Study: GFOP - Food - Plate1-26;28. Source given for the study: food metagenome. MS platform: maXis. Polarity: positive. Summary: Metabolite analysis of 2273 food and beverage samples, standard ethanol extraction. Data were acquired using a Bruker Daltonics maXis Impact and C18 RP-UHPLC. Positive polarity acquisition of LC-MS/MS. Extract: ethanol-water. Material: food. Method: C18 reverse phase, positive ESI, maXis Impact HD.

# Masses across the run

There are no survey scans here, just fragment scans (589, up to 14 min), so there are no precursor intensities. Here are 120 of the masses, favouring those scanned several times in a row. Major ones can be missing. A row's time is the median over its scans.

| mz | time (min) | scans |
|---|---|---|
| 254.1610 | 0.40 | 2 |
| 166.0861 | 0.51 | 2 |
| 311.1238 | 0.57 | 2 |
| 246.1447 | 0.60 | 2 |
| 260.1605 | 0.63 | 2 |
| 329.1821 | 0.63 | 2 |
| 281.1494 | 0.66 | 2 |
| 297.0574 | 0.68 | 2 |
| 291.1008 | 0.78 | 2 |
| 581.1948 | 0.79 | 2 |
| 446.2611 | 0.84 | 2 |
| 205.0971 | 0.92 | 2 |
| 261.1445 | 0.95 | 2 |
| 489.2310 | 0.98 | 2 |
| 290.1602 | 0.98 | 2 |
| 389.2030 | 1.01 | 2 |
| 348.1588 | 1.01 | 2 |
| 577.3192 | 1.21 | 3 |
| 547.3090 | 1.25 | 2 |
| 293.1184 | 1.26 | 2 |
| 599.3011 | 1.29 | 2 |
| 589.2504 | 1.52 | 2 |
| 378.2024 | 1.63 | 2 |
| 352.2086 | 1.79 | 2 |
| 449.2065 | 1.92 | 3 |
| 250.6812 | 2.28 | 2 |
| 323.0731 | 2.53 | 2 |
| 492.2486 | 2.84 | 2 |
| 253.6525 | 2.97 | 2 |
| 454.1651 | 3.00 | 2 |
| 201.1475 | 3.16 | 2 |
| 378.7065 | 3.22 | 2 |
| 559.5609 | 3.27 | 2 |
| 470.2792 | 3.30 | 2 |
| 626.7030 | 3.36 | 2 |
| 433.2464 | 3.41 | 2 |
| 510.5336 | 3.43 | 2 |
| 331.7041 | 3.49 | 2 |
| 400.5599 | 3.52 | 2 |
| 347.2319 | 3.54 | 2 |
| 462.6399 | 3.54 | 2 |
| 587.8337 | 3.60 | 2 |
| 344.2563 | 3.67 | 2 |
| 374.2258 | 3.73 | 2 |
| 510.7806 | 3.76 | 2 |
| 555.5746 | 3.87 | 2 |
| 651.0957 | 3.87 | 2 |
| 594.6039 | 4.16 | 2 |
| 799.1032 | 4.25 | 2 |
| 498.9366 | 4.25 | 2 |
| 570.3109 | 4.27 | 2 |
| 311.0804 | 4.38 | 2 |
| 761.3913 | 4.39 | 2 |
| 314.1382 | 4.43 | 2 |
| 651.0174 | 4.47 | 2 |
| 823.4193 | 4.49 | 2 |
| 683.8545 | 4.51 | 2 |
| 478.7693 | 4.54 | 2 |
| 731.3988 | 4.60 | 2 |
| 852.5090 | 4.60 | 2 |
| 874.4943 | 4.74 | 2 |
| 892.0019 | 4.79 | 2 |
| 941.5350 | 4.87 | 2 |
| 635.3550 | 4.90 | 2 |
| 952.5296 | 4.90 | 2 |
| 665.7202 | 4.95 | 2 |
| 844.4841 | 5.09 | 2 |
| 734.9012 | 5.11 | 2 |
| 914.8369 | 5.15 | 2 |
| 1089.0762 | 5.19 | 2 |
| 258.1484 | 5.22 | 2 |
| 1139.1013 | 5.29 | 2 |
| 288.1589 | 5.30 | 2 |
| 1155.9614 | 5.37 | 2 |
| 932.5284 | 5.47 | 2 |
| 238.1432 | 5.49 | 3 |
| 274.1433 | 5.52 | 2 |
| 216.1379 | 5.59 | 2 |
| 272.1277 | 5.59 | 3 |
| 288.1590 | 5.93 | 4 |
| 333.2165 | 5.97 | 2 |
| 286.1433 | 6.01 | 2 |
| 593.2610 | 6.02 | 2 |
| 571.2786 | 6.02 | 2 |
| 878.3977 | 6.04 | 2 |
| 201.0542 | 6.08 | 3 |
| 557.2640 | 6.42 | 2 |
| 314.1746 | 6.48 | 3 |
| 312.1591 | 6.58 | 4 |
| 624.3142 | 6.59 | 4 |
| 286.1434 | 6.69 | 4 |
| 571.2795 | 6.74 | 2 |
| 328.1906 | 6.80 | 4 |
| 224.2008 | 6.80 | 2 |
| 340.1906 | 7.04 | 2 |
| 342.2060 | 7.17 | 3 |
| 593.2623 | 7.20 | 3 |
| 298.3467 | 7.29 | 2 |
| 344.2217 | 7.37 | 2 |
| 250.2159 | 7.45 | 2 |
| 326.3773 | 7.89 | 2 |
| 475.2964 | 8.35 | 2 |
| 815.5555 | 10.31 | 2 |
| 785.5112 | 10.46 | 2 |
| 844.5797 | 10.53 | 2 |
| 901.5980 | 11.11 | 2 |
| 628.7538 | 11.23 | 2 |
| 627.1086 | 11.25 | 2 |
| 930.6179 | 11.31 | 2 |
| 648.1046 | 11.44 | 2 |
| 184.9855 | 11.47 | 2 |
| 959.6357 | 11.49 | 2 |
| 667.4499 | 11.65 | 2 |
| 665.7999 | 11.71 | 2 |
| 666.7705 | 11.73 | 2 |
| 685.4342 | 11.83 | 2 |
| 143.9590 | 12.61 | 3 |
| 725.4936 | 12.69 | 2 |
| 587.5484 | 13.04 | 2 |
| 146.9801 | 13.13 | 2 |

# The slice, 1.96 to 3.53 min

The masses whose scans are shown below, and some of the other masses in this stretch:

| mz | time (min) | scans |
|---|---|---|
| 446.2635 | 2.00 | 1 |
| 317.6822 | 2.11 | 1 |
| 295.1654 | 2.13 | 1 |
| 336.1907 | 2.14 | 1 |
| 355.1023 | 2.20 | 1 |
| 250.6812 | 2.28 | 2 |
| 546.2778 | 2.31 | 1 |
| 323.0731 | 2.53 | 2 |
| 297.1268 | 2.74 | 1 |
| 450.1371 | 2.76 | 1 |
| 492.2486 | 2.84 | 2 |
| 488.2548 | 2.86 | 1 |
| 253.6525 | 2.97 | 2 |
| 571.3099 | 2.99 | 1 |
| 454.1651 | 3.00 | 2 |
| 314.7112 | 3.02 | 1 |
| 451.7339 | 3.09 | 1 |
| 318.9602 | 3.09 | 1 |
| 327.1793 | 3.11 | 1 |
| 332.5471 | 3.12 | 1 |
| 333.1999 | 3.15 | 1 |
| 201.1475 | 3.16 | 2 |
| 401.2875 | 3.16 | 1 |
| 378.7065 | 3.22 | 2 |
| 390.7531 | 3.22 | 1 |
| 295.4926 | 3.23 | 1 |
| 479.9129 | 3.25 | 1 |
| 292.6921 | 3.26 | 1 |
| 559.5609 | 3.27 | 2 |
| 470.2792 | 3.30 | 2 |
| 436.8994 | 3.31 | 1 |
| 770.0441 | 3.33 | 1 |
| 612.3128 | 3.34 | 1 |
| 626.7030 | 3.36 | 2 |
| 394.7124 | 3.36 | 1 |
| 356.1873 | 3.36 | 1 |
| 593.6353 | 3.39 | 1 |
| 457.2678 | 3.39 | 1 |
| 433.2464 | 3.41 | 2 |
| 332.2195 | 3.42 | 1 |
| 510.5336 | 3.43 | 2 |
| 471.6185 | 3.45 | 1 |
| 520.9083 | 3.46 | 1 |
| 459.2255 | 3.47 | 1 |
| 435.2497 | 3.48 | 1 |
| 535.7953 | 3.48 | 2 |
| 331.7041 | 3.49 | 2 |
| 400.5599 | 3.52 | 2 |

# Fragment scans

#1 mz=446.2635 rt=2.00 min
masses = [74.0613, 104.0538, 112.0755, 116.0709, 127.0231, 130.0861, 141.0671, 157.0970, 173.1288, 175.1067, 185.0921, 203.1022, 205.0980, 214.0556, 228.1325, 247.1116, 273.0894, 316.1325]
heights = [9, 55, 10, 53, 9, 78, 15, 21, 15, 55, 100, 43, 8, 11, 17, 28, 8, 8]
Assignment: By mass alone: 157.0970 C7H13N2O2+, 130.0861 C6H12NO2+, 116.0709 C5H10NO2+, 112.0755 C6H10NO+.

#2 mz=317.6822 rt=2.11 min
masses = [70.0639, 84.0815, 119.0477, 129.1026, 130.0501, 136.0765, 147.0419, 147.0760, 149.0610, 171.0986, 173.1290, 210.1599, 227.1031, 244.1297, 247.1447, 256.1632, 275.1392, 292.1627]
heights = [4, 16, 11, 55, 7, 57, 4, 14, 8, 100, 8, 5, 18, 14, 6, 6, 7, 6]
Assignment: Unassigned.

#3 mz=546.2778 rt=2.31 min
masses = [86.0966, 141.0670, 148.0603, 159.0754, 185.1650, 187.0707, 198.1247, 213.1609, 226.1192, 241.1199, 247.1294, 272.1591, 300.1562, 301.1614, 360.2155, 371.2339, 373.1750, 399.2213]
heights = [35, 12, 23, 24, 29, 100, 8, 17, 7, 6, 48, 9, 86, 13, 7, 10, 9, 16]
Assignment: Likely formula C23H39N5O10 ([M+H]+, ion C23H40N5O10+). Confidence 1.00.
Fragment ions:
373.1750 = C20H25N2O5+
371.2339 = C22H31N2O3+
360.2155 = C21H30NO4+
272.1591 = C12H22N3O4+
247.1294 = C10H19N2O5+
187.0707 = C7H11N2O4+
185.1650 = C10H21N2O+
159.0754 = C6H11N2O3+
148.0603 = C5H10NO4+
86.0966 = C5H12N+

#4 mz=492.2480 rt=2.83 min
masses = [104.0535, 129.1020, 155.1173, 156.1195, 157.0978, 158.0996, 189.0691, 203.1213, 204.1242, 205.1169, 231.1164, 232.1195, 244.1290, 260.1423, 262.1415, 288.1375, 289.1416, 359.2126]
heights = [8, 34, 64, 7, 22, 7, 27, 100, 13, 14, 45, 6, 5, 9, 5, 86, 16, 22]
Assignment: Likely formula C20H37N5O7S ([M+H]+, ion C20H38N5O7S+). Confidence 0.99. Likely class: Polypeptides.
Fragment ions:
288.1375 = C12H22N3O3S+
244.1290 = C10H18N3O4+
203.1213 = C9H19N2OS+
157.0978 = C7H13N2O2+
155.1173 = C8H15N2O+
129.1020 = C6H13N2O+
104.0535 = C4H10NS+
Ranked candidates for C20H37N5O7S [M+H]+:
15% CSCCC(NC(=O)C(N)C(C)C)C(=O)NCC(=O)NC(C(=O)NC(CO)C(=O)O)C(C)C (in silico)
85% other

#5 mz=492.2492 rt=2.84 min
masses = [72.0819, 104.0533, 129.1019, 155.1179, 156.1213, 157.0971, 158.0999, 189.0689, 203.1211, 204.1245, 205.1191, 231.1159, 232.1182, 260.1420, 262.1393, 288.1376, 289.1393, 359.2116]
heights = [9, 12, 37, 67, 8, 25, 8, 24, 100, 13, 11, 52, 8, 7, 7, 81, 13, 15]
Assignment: Likely formula C20H37N5O7S ([M+H]+, ion C20H38N5O7S+). Confidence 0.99.
Fragment ions:
359.2116 = C16H31N4O3S+
288.1376 = C12H22N3O3S+
262.1393 = C10H20N3O5+
203.1211 = C9H19N2OS+
157.0971 = C7H13N2O2+
155.1179 = C8H15N2O+
129.1019 = C6H13N2O+
104.0533 = C4H10NS+
Ranked candidates for C20H37N5O7S [M+H]+:
15% CSCCC(NC(=O)C(N)C(C)C)C(=O)NCC(=O)NC(C(=O)NC(CO)C(=O)O)C(C)C (in silico)
85% other

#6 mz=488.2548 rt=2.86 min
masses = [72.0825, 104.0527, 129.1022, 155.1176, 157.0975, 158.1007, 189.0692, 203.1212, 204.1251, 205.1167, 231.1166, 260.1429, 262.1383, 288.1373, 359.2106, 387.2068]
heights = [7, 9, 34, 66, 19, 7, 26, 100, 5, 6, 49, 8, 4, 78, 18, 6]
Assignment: Likely formula C21H37N5O6S ([M+H]+, ion C21H38N5O6S+). This scan alone may not settle the call. Confidence 0.79.
Fragment ions:
359.2106 = C16H31N4O3S+
288.1373 = C12H22N3O3S+
203.1212 = C9H19N2OS+
157.0975 = C7H13N2O2+
155.1176 = C8H15N2O+
129.1022 = C6H13N2O+
104.0527 = C4H10NS+
Ranked candidates for C21H37N5O6S [M+H]+:
8% CSCCC(N)C(=O)N1CCCC1C(=O)NC(CC(C)C)C(=O)NC(CCC(N)=O)C(=O)O (in silico)
4% CCC(C)C(NC(=O)C1CCCN1C(=O)C(N)CCSC)C(=O)NC(CCC(N)=O)C(=O)O (in silico)
88% other

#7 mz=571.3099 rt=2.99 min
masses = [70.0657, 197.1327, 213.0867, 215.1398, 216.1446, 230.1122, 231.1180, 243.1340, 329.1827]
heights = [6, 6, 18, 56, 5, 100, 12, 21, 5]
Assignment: Likely formula C25H42N6O9 ([M+H]+, ion C25H43N6O9+). Confidence 0.99. Likely class: Polypeptides.
Fragment ions:
213.0867 = C9H13N2O4+
197.1327 = C15H17+
70.0657 = C4H8N+
Ranked candidates for C25H42N6O9 [M+H]+:
49% CCC(C)C(NC(=O)C(N)CCC(=O)O)C(=O)NC(C(=O)N1CCCC1C(=O)NC(CC(N)=O)C(=O)O)C(C)C
51% other

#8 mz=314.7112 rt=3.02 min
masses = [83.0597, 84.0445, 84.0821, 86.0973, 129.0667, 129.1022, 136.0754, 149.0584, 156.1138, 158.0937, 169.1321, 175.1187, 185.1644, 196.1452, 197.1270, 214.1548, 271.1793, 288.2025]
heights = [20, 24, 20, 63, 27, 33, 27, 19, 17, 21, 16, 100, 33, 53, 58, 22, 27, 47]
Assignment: By mass alone: 84.0445 C4H6NO+, 83.0597 C4H7N2+.

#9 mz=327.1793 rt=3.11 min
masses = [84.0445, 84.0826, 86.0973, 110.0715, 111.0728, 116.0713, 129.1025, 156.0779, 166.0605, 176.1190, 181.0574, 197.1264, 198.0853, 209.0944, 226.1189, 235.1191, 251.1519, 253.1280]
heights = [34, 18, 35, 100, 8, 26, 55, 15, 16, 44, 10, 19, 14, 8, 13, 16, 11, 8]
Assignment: By mass alone: 129.1025 C6H13N2O+, 84.0445 C4H6NO+.

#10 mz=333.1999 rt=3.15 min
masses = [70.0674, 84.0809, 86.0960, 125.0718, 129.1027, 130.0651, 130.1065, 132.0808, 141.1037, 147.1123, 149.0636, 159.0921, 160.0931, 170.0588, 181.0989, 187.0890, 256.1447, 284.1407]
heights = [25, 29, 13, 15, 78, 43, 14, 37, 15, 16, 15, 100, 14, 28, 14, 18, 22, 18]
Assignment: By mass alone: 147.1123 C6H15N2O2+, 132.0808 C9H10N+, 130.0651 C9H8N+, 129.1027 C6H13N2O+, 86.0960 C5H12N+, 84.0809 C5H10N+.

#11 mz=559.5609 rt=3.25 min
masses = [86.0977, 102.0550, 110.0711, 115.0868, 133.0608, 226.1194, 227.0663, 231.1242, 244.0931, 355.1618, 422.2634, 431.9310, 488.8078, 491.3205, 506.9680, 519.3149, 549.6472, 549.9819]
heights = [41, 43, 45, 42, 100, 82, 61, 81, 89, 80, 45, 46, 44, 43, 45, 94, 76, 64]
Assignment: By mass alone: 115.0868 C5H11N2O+, 110.0711 C5H8N3+, 102.0550 C4H8NO2+.

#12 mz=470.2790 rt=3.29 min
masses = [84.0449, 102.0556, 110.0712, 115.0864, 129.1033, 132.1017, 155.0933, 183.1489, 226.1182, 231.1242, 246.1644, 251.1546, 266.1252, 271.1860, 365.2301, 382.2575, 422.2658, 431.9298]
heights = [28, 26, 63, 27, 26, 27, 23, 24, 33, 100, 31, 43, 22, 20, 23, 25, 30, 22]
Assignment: By mass alone: 132.1017 C6H14NO2+, 115.0864 C5H11N2O+, 110.0712 C5H8N3+, 84.0449 C4H6NO+.

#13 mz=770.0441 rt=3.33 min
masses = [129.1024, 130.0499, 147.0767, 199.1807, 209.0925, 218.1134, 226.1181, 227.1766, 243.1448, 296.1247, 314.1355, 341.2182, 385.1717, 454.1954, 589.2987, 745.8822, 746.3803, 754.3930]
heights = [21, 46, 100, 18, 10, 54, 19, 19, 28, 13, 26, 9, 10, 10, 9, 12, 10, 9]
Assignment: By mass alone: 130.0499 C5H8NO3+, 129.1024 C6H13N2O+.

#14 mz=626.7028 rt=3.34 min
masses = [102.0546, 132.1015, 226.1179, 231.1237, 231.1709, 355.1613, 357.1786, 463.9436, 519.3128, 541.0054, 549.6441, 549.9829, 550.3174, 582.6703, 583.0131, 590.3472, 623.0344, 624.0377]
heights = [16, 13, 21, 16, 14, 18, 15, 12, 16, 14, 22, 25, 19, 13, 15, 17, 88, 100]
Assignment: By mass alone: 132.1015 C6H14NO2+, 102.0546 C4H8NO2+.

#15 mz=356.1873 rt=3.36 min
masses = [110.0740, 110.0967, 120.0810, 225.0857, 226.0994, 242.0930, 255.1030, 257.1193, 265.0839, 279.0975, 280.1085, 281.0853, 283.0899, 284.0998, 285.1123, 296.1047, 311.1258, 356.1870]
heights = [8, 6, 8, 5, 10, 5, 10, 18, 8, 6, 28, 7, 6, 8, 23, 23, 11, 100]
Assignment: Composition C21H26NO4+; not identified further. Confidence 0.97.
Fragment ions:
356.1870 = precursor
311.1258 = C19H19O4+ (loss of C2H7N)
296.1047 = C18H16O4+•
285.1123 = C17H17O4+ (loss of C4H9N)
280.1085 = C18H16O3+•
257.1193 = C19H15N+•
255.1030 = C19H13N+•
242.0930 = C15H14O3+•
226.0994 = C15H14O2+•
120.0810 = C8H10N+
110.0967 = C7H12N+

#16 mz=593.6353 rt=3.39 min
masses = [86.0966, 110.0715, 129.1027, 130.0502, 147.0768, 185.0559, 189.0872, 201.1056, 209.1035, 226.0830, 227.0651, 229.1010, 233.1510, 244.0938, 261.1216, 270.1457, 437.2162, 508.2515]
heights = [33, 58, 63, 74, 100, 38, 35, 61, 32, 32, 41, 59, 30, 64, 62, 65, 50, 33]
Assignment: By mass alone: 130.0502 C5H8NO3+, 129.1027 C6H13N2O+, 86.0966 C5H12N+.

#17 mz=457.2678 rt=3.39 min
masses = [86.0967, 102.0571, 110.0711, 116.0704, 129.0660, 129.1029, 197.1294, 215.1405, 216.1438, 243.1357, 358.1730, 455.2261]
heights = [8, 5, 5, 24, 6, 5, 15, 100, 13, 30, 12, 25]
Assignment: Likely formula C21H36N4O7 ([M+H]+, ion C21H37N4O7+). Confidence 0.89.
Fragment ions:
358.1730 = C16H26N2O7+•
243.1357 = C14H17N3O+•
215.1405 = C13H17N3+•
129.1029 = C6H13N2O+
129.0660 = C5H9N2O2+
116.0704 = C5H10NO2+
110.0711 = C5H8N3+
86.0967 = C5H12N+
Ranked candidates for C21H36N4O7 [M+H]+:
8% CCC(C)C(NC(=O)C(N)CCC(=O)O)C(=O)NC(C(=O)N1CCCC1C(=O)O)C(C)C (in silico)
6% CC(C)CC(NC(=O)C(N)CCC(=O)O)C(=O)NC(C(=O)N1CCCC1C(=O)O)C(C)C (in silico)
86% other

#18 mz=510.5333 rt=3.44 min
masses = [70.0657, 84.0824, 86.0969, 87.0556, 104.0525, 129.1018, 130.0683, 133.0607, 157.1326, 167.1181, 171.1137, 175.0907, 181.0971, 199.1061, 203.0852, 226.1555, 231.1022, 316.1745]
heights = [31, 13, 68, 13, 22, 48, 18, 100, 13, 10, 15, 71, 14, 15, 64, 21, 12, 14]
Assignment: By mass alone: 167.1181 C9H15N2O+, 87.0556 C3H7N2O+, 86.0969 C5H12N+, 70.0657 C4H8N+.

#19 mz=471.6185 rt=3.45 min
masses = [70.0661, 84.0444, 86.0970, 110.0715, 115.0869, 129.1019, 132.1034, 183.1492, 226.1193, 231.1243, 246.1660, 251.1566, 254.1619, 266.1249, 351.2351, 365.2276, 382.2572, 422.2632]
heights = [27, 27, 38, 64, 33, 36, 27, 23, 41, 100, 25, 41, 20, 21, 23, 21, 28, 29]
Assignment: By mass alone: 129.1019 C6H13N2O+, 115.0869 C5H11N2O+, 86.0970 C5H12N+, 84.0444 C4H6NO+.

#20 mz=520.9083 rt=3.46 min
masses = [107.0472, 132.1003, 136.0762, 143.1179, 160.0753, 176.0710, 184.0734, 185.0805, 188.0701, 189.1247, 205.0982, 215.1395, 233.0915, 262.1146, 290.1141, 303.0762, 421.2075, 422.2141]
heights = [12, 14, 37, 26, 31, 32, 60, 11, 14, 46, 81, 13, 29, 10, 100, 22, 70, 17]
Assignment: By mass alone: 143.1179 C7H15N2O+, 136.0762 C8H10NO+.

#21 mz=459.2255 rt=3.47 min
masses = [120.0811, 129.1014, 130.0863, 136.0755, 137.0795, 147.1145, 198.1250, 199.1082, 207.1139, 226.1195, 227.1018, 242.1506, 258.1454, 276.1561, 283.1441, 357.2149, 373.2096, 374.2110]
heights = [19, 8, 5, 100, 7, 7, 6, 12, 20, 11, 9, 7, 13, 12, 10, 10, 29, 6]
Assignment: By mass alone: 136.0755 C8H10NO+, 130.0863 C6H12NO2+, 120.0811 C8H10N+.

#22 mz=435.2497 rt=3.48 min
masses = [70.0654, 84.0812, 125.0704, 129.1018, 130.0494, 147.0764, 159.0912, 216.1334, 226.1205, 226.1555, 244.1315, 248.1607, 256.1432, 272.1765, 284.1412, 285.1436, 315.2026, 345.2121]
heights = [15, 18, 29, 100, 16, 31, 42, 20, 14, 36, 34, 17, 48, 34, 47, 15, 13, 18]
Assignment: By mass alone: 159.0912 C10H11N2+, 147.0764 C5H11N2O3+, 130.0494 C5H8NO3+, 84.0812 C5H10N+, 70.0654 C4H8N+.

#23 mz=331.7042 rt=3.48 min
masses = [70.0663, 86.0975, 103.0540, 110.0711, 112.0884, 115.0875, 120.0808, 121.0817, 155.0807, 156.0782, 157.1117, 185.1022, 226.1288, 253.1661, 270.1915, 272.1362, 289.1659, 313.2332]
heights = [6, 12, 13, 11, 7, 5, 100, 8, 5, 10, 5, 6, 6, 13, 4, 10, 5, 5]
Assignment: By mass alone: 120.0808 C8H10N+, 110.0711 C5H8N3+, 103.0540 C8H7+.

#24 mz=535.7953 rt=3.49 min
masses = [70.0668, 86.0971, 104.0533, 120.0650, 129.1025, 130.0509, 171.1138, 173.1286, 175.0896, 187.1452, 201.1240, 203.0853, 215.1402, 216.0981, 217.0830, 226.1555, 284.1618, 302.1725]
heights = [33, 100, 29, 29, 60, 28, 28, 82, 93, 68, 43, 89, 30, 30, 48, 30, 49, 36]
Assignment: By mass alone: 129.1025 C6H13N2O+, 120.0650 C4H10NO3+.

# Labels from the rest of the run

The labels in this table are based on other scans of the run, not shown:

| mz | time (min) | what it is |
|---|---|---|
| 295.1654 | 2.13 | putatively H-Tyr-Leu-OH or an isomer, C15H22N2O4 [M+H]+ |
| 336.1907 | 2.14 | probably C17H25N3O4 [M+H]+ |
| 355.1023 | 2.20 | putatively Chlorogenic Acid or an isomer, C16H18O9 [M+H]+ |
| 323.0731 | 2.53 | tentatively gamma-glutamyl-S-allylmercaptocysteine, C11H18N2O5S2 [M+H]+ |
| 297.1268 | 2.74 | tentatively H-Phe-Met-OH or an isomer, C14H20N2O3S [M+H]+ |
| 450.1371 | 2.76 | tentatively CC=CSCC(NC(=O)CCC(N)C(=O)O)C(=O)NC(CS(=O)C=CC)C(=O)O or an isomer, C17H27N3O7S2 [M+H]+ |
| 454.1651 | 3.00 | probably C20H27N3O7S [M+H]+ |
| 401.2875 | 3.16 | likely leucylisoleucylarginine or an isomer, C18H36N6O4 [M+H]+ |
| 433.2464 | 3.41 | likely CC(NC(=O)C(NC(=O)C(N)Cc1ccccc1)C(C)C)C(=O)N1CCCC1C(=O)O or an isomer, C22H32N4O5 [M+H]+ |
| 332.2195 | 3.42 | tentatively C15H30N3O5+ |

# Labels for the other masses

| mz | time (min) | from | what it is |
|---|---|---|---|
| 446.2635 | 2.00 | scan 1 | unknown |
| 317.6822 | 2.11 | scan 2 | unknown |
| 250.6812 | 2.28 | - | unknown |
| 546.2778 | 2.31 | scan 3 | probably C23H39N5O10 [M+H]+ |
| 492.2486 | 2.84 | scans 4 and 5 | probably C20H37N5O7S [M+H]+ |
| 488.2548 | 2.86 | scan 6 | probably C21H37N5O6S [M+H]+ |
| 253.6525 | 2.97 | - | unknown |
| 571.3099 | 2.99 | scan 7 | probably C25H42N6O9 [M+H]+ |
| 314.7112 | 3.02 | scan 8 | unknown |
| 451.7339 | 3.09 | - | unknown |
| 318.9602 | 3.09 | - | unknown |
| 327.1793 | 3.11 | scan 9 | unknown |
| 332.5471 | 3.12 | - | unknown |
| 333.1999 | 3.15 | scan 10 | unknown |
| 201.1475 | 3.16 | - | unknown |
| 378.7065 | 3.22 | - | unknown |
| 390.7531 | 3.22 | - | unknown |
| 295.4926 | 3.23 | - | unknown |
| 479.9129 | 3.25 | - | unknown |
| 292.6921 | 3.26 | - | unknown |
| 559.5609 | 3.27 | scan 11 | unknown |
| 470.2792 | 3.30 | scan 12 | unknown |
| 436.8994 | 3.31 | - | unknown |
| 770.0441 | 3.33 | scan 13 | unknown |
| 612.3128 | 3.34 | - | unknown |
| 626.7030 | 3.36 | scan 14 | unknown |
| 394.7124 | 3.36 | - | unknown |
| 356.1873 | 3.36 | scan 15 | C21H26NO4+ |
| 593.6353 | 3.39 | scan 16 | unknown |
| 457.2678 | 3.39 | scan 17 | probably C21H36N4O7 [M+H]+ |
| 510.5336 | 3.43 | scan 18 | unknown |
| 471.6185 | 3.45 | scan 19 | unknown |
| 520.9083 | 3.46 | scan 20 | unknown |
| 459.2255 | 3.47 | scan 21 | unknown |
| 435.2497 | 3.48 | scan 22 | unknown |
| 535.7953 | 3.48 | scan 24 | unknown |
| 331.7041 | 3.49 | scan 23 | unknown |
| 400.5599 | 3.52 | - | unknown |